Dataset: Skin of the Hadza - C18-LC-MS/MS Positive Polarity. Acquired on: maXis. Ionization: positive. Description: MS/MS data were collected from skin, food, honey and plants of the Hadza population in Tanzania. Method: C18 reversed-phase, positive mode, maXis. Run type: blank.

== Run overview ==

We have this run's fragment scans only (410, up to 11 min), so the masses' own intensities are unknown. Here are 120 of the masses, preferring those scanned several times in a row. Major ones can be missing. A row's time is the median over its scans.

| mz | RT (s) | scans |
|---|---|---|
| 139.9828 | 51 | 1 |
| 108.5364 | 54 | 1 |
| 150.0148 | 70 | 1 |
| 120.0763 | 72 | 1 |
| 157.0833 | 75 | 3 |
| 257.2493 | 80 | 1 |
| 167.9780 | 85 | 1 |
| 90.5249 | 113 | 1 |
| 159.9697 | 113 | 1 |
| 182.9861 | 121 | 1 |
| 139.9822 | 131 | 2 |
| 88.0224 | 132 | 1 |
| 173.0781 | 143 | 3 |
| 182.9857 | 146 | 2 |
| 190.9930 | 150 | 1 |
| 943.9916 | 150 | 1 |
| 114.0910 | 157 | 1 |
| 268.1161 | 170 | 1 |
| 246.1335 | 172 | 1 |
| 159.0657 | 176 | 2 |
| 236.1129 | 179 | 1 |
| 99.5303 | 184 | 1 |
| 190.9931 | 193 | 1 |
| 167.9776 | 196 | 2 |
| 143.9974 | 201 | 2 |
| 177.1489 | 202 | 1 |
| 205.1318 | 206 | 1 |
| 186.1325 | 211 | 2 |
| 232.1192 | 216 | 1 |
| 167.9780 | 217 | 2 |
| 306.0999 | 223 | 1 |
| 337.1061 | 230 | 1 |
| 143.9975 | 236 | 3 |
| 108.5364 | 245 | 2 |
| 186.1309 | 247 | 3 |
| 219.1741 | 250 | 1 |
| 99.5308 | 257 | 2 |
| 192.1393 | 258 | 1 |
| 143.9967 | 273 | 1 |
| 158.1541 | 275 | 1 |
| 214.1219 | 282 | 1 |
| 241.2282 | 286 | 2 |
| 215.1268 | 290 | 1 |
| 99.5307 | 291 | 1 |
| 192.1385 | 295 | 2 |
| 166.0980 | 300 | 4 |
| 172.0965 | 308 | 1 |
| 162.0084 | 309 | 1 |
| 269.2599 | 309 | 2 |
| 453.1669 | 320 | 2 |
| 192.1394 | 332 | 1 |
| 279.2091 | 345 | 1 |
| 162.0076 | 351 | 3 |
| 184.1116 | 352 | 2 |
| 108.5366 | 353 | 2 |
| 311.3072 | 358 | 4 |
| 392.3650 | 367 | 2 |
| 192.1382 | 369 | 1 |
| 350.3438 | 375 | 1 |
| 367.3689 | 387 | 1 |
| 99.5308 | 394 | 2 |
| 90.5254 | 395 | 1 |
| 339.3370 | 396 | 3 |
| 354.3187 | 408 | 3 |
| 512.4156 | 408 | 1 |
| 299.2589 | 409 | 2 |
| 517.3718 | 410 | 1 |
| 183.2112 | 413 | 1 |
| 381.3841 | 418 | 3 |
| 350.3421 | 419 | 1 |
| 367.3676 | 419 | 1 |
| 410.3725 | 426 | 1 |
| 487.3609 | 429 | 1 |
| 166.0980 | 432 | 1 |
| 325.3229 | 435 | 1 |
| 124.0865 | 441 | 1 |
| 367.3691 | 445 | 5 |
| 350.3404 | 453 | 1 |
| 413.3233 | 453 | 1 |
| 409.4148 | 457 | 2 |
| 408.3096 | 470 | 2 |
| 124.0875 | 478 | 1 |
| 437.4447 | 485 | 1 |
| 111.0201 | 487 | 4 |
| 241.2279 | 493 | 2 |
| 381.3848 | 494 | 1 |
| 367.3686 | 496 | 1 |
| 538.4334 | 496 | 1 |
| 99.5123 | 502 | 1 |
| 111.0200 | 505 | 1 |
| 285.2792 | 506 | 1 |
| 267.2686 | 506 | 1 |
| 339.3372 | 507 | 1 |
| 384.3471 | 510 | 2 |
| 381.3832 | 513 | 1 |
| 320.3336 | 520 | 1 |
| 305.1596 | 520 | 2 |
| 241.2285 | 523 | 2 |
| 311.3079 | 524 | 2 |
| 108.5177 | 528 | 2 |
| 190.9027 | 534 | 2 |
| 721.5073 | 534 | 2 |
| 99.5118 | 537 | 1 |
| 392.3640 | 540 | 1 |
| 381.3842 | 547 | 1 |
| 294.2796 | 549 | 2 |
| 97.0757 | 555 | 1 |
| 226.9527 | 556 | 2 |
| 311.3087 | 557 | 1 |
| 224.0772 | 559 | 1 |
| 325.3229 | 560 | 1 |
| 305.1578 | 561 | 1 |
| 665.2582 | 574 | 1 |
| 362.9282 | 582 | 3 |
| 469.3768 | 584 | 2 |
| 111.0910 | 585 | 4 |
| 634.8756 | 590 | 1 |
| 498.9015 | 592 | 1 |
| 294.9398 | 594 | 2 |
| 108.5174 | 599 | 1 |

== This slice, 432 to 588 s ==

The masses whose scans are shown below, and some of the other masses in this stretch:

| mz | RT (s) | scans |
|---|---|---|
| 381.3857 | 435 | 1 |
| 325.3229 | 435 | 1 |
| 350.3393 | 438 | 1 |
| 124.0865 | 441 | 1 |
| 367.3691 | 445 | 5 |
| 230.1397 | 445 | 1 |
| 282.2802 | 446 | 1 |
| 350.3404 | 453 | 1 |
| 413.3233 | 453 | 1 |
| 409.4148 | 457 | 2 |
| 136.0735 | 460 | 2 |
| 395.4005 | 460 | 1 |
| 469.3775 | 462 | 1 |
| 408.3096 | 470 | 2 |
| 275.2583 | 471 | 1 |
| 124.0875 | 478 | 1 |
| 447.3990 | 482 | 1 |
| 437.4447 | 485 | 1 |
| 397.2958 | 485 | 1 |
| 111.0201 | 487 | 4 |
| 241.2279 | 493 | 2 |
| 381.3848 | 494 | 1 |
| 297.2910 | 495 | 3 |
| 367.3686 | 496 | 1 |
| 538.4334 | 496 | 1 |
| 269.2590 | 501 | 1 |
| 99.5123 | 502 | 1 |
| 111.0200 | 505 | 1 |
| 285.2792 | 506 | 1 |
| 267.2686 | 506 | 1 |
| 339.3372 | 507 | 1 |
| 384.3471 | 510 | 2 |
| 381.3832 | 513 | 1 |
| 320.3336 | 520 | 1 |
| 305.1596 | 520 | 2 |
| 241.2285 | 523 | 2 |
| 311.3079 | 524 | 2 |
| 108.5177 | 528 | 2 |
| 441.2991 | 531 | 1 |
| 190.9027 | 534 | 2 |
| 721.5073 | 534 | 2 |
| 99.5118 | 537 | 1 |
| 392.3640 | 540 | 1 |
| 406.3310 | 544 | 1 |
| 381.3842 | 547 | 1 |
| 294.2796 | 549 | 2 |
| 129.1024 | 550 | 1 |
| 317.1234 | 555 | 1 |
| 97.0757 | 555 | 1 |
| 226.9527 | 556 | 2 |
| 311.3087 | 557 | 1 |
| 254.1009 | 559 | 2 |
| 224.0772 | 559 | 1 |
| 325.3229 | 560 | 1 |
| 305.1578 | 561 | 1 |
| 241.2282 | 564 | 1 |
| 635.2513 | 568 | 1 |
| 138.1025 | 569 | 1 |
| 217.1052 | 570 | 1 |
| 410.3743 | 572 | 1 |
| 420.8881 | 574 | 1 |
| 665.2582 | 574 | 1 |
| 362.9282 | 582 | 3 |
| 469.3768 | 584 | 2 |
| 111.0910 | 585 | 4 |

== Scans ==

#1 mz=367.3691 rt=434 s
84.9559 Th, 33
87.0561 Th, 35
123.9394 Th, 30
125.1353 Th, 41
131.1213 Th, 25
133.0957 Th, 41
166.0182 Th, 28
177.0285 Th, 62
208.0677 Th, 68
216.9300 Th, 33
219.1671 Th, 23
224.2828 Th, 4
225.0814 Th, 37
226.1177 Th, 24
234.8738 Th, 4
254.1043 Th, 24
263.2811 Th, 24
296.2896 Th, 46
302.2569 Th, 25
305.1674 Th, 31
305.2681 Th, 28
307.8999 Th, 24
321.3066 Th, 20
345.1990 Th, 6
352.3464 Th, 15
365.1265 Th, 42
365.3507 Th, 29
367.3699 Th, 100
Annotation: Best ion formula, uncertain: C23H47N2O+. A better scan would help confirm this. Much of the strong signal is not assigned to this ion.

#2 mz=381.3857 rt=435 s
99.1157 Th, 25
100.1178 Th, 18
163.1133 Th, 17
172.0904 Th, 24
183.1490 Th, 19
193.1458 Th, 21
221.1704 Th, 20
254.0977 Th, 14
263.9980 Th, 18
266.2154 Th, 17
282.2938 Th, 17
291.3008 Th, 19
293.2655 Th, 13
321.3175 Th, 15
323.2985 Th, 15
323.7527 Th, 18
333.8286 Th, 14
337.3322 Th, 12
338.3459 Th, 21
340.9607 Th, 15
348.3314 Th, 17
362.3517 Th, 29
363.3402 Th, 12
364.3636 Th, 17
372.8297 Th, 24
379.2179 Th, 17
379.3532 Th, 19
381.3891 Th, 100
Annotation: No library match. No confident formula. Small ions: 163.1133 C11H15O+, 99.1157 C7H15+.

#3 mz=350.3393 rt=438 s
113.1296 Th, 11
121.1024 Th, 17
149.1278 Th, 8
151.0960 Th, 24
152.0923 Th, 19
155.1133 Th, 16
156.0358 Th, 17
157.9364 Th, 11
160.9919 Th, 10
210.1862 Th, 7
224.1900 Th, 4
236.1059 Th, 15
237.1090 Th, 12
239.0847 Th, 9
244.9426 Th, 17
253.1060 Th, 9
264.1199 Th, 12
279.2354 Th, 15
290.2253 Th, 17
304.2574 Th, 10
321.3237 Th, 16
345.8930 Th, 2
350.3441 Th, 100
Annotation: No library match. No confident formula. Small ions: 149.1278 C6H17N2O2+, 121.1024 C9H13+.

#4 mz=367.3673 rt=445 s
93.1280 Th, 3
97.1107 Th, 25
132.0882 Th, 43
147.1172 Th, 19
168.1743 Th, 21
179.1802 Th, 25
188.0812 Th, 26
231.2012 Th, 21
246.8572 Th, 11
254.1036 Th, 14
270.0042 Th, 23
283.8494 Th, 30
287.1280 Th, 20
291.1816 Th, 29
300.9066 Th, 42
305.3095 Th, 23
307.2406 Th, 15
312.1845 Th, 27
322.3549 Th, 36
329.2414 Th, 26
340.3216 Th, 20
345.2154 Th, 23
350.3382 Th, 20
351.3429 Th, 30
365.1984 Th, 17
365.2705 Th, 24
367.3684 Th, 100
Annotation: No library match. No confident formula. Small ions: 168.1743 C11H22N+, 147.1172 C11H15+.

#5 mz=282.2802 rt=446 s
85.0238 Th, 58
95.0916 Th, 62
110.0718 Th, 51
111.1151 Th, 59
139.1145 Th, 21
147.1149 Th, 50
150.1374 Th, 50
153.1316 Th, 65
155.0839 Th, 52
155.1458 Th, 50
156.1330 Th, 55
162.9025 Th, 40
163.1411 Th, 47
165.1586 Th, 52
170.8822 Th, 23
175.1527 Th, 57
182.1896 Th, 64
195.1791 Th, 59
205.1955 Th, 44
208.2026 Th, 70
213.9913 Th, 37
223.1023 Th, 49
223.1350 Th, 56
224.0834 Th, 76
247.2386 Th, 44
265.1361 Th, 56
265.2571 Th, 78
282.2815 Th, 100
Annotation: Best ion formula, uncertain: C18H36NO+. Much of the strong signal is not assigned to this ion.

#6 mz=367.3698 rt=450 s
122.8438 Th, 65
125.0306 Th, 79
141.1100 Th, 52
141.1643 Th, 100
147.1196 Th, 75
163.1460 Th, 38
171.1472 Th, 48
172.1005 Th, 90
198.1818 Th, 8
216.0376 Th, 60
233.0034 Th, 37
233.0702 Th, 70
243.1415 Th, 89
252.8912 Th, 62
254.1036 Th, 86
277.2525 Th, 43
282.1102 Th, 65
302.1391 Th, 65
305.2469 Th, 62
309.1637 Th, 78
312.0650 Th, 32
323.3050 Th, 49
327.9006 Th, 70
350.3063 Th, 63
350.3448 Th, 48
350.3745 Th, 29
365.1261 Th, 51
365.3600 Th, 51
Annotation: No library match. No confident formula. Neutral losses: NH3 to 350.3448. Small ions: 141.1643 C10H21+.

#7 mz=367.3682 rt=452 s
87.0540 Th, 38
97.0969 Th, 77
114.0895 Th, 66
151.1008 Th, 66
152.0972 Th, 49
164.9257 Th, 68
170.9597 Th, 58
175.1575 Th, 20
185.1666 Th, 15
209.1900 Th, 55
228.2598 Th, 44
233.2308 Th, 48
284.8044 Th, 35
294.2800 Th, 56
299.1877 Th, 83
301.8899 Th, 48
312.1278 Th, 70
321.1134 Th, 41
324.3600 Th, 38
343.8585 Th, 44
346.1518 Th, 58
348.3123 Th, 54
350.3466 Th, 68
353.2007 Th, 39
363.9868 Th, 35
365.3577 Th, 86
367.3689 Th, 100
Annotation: Best ion formula, uncertain: C23H47N2O+. Much of the strong signal is not assigned to this ion.

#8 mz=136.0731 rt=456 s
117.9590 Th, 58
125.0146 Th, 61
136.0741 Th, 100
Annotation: Best ion formula, uncertain: C6H11NNaO+. Another ion of the same compound would help confirm this.

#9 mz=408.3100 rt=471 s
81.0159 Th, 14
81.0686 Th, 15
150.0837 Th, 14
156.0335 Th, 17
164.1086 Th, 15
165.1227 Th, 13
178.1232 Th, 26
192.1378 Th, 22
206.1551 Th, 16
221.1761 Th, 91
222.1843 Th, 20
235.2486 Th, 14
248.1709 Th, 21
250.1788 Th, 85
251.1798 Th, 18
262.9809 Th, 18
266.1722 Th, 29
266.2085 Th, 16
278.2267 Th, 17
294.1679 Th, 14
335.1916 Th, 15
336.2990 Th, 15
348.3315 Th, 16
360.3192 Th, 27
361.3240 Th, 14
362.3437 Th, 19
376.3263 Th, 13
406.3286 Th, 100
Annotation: Best ion formula, uncertain: C24H42NO4+. A better scan would help confirm this.

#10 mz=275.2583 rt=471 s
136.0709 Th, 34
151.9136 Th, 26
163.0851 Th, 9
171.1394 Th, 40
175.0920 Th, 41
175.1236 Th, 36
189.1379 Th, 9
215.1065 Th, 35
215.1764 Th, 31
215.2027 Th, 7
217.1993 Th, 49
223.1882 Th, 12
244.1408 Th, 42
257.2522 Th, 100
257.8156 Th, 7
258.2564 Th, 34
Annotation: Best ion formula, uncertain: C16H35O3+. A better scan would help confirm this. Much of the strong signal is not assigned to this ion.

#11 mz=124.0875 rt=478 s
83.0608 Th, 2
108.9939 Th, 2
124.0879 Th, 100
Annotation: Composition C6H10N3+; not identified further. A better scan would help confirm this.

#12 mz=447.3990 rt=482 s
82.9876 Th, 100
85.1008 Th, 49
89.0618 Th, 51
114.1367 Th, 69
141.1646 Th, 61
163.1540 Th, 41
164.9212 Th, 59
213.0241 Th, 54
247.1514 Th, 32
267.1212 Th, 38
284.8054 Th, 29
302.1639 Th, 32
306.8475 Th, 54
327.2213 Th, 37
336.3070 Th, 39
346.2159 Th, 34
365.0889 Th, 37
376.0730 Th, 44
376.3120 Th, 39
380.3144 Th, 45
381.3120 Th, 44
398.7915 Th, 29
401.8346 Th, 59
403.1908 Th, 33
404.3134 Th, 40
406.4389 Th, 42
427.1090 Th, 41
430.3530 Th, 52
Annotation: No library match. No confident formula. Small ions: 141.1646 C10H21+, 85.1008 C6H13+.

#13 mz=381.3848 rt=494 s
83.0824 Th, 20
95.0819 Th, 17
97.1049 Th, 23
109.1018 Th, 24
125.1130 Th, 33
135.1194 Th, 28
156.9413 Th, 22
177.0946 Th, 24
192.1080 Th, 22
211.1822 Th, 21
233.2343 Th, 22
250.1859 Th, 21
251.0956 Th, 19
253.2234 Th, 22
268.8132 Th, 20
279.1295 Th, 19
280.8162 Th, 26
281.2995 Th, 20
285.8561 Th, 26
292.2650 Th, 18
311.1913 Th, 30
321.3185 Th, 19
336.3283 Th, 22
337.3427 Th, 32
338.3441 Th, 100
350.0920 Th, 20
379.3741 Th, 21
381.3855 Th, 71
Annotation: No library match. No confident formula. Neutral losses: C2H7N to 336.3283. Small ions: 109.1018 C8H13+.

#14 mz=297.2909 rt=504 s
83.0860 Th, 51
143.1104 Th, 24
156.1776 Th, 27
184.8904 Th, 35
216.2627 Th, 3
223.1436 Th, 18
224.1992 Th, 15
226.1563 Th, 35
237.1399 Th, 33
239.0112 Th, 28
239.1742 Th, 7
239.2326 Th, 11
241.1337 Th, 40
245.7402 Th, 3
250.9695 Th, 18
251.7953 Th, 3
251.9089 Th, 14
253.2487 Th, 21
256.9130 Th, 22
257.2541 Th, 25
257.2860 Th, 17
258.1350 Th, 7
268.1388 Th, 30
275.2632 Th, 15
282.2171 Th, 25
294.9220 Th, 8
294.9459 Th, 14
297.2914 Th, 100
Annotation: Best ion formula, uncertain: C18H37N2O+. Much of the strong signal is not assigned to this ion.

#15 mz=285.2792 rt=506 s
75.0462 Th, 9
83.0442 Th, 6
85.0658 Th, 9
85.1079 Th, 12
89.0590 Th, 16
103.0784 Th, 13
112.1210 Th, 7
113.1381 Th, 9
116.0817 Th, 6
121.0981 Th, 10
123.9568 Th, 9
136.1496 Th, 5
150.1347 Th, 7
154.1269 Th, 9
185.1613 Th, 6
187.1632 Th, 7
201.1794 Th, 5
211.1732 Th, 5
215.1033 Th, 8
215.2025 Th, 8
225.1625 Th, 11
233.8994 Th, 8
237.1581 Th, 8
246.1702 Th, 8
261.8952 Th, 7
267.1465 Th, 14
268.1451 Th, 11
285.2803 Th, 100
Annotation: Best ion formula, uncertain: C18H37O2+.

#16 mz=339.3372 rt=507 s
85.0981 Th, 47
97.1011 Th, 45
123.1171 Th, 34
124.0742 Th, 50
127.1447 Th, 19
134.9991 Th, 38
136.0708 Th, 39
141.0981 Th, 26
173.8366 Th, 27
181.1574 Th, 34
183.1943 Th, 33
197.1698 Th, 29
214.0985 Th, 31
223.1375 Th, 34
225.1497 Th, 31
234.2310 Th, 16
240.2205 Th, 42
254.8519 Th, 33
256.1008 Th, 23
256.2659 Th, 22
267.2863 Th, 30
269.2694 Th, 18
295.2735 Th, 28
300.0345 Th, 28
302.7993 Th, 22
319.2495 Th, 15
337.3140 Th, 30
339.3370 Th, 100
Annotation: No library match. No confident formula. Small ions: 123.1171 C9H15+, 97.1011 C7H13+.

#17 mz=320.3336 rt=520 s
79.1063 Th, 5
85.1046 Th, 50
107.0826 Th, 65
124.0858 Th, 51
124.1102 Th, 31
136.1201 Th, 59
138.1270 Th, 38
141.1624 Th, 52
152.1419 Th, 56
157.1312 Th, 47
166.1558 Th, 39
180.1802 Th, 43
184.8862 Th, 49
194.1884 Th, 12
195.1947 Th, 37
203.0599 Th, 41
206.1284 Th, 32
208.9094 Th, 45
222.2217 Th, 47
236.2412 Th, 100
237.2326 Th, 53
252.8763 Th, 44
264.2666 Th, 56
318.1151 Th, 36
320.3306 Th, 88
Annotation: Best ion formula, uncertain: C22H42N+. A better scan would help confirm this. Much of the strong signal is not assigned to this ion.

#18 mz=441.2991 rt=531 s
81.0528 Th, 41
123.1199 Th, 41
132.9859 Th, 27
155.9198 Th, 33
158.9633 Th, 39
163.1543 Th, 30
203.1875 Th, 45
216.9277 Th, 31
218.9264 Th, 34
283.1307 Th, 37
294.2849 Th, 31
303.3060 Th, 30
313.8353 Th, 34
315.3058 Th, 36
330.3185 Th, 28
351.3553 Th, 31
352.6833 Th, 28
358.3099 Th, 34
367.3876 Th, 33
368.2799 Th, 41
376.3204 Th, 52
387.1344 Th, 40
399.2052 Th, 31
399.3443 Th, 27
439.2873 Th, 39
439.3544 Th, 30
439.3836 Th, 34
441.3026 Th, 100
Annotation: Best ion formula, uncertain: C26H42NaO4+. Another ion of the same compound would help confirm this. Much of the strong signal is not assigned to this ion.

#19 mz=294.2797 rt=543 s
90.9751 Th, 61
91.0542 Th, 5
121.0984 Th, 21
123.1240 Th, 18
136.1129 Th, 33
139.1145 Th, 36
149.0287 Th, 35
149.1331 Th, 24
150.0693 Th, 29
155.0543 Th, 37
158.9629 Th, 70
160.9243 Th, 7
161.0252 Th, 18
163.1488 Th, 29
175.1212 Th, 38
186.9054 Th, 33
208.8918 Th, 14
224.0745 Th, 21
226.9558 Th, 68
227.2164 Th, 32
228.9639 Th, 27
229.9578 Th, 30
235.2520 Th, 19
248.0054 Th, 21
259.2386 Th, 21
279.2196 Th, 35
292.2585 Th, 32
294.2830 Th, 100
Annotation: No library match. No confident formula. Small ions: 163.1488 C12H19+, 149.1331 C11H17+, 136.1129 C9H14N+.

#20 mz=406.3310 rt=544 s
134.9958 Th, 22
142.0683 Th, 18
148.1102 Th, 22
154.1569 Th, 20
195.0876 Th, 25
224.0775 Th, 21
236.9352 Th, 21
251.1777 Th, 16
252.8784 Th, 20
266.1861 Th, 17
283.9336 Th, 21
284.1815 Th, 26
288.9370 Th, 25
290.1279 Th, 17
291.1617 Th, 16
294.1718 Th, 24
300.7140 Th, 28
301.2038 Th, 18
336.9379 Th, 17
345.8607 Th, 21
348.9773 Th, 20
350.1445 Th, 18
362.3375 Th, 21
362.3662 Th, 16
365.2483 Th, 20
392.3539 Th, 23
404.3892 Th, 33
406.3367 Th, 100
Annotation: Best ion formula, uncertain: C25H44NO3+. A better scan would help confirm this. Much of the strong signal is not assigned to this ion.

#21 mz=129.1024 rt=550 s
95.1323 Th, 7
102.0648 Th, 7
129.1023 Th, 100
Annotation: Composition C6H13N2O+; not identified further. A better scan would help confirm this.

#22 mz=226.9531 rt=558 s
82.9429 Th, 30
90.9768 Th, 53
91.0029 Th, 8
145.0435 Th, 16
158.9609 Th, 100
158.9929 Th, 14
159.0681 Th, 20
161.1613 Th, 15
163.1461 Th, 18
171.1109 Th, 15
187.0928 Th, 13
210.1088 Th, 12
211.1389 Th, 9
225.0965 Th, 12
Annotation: Likely salt cluster ion. A better scan would help confirm this. Confidence 0.74.

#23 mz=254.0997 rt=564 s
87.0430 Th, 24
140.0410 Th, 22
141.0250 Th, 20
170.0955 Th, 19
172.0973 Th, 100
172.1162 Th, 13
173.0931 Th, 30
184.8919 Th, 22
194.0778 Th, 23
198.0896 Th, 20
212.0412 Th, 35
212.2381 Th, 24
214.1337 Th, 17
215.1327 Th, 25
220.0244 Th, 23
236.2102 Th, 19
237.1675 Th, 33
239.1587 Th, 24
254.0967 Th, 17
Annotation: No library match. No confident formula. Neutral losses: C2H4O2 to 194.0778. Small ions: 87.0430 C4H7O2+.

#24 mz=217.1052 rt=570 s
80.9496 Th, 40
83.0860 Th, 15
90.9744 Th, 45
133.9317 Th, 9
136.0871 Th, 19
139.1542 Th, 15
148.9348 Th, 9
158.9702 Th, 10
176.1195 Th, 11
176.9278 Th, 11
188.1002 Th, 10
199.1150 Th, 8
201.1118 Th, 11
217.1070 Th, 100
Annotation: Likely inorganic or metal-containing ion. A better scan would help confirm this. Confidence 0.78.

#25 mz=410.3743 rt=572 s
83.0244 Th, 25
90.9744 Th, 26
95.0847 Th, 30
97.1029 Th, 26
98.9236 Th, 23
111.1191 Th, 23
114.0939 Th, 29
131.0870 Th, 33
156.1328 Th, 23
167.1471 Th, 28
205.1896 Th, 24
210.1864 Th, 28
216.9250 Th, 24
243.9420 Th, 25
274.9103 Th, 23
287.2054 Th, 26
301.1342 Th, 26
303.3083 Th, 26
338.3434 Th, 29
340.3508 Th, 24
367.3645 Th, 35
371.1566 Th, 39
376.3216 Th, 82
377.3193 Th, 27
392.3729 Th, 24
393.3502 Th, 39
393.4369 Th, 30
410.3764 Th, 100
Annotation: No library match. No confident formula. Neutral losses: NH3 to 393.3502. Small ions: 131.0870 C10H11+, 97.1029 C7H13+, 83.0244 C3H3N2O+.

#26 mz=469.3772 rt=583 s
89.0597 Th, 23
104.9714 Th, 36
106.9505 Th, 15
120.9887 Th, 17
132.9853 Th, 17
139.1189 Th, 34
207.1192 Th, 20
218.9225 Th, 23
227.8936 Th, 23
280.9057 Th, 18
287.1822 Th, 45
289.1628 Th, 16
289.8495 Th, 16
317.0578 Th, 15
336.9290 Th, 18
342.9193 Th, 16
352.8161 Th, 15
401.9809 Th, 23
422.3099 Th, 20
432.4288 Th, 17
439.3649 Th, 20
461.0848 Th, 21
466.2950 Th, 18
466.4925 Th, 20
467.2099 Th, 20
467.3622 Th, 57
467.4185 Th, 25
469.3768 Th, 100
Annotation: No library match. No confident formula. Neutral losses: CH2O to 439.3649. Small ions: 89.0597 C4H9O2+. Possible markers: 89.0597 (polyethylene glycol unit).

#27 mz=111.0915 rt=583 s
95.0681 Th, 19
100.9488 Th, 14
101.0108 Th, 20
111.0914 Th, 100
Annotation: Best ion formula, uncertain: C6H11N2+.

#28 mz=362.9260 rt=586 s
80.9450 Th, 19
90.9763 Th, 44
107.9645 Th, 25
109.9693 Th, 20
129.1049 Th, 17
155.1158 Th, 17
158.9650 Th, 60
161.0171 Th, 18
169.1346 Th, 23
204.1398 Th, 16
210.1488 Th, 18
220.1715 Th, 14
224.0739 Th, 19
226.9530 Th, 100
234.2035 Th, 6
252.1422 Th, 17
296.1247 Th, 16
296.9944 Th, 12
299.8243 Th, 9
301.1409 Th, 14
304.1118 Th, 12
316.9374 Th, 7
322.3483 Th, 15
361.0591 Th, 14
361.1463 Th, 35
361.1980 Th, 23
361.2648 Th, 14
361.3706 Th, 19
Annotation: Likely salt cluster ion. A better scan would help confirm this. Confidence 0.74.

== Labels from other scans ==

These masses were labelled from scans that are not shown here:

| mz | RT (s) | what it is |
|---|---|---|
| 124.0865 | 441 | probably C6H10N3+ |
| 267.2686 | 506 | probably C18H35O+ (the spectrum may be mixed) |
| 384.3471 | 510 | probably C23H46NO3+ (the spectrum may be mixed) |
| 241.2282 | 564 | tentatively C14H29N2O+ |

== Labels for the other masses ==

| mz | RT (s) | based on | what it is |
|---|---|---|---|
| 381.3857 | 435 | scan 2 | no label |
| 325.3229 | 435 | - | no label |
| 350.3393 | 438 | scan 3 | no label |
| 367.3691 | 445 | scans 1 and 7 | tentatively C23H47N2O+ (the spectrum may be mixed) |
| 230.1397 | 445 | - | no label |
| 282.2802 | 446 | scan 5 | tentatively C18H36NO+ (the spectrum may be mixed) |
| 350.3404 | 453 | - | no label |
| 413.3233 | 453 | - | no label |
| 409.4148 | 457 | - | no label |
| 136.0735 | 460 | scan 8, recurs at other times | tentatively C6H11NNaO+ (perhaps background, or a peak's tail) |
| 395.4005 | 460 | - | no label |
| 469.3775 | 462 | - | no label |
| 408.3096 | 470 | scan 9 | tentatively C24H42NO4+ |
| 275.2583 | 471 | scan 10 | tentatively C16H35O3+ (the spectrum may be mixed) |
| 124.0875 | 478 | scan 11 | probably C6H10N3+ |
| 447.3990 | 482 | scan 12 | no label |
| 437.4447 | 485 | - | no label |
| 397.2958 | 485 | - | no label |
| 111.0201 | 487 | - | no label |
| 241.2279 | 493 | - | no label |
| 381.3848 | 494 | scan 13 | no label |
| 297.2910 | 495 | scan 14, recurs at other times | tentatively C18H37N2O+ (the spectrum may be mixed) (perhaps background, or a peak's tail) |
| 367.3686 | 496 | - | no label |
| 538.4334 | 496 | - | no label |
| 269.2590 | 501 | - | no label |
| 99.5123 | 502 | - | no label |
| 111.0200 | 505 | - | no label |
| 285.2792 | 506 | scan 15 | tentatively C18H37O2+ |
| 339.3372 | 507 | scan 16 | no label |
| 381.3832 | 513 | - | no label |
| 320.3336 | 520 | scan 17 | tentatively C22H42N+ (the spectrum may be mixed) |
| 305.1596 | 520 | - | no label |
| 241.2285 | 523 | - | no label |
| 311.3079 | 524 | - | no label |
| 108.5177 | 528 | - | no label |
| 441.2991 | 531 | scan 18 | tentatively C26H42NaO4+ (the spectrum may be mixed) |
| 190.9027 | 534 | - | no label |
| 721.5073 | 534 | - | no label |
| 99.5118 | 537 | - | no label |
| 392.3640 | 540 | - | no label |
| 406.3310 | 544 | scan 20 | tentatively C25H44NO3+ (the spectrum may be mixed) |
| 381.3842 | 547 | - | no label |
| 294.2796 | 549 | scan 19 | no label |
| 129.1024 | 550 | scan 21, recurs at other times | probably C6H13N2O+ (perhaps background, or a peak's tail) |
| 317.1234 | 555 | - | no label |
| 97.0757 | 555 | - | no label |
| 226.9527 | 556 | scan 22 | probably a salt cluster ion |
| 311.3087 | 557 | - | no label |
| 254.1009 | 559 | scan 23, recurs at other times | no label (perhaps background, or a peak's tail) |
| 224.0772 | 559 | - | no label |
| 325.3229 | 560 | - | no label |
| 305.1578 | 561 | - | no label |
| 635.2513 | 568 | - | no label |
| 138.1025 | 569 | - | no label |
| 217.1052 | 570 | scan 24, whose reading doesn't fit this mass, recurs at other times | no label (perhaps background, or a peak's tail) |
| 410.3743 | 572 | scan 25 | no label |
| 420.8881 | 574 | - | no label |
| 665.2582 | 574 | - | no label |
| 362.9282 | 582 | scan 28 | probably a salt cluster ion |
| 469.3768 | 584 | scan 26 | no label |
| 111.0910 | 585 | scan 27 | tentatively C6H11N2+ |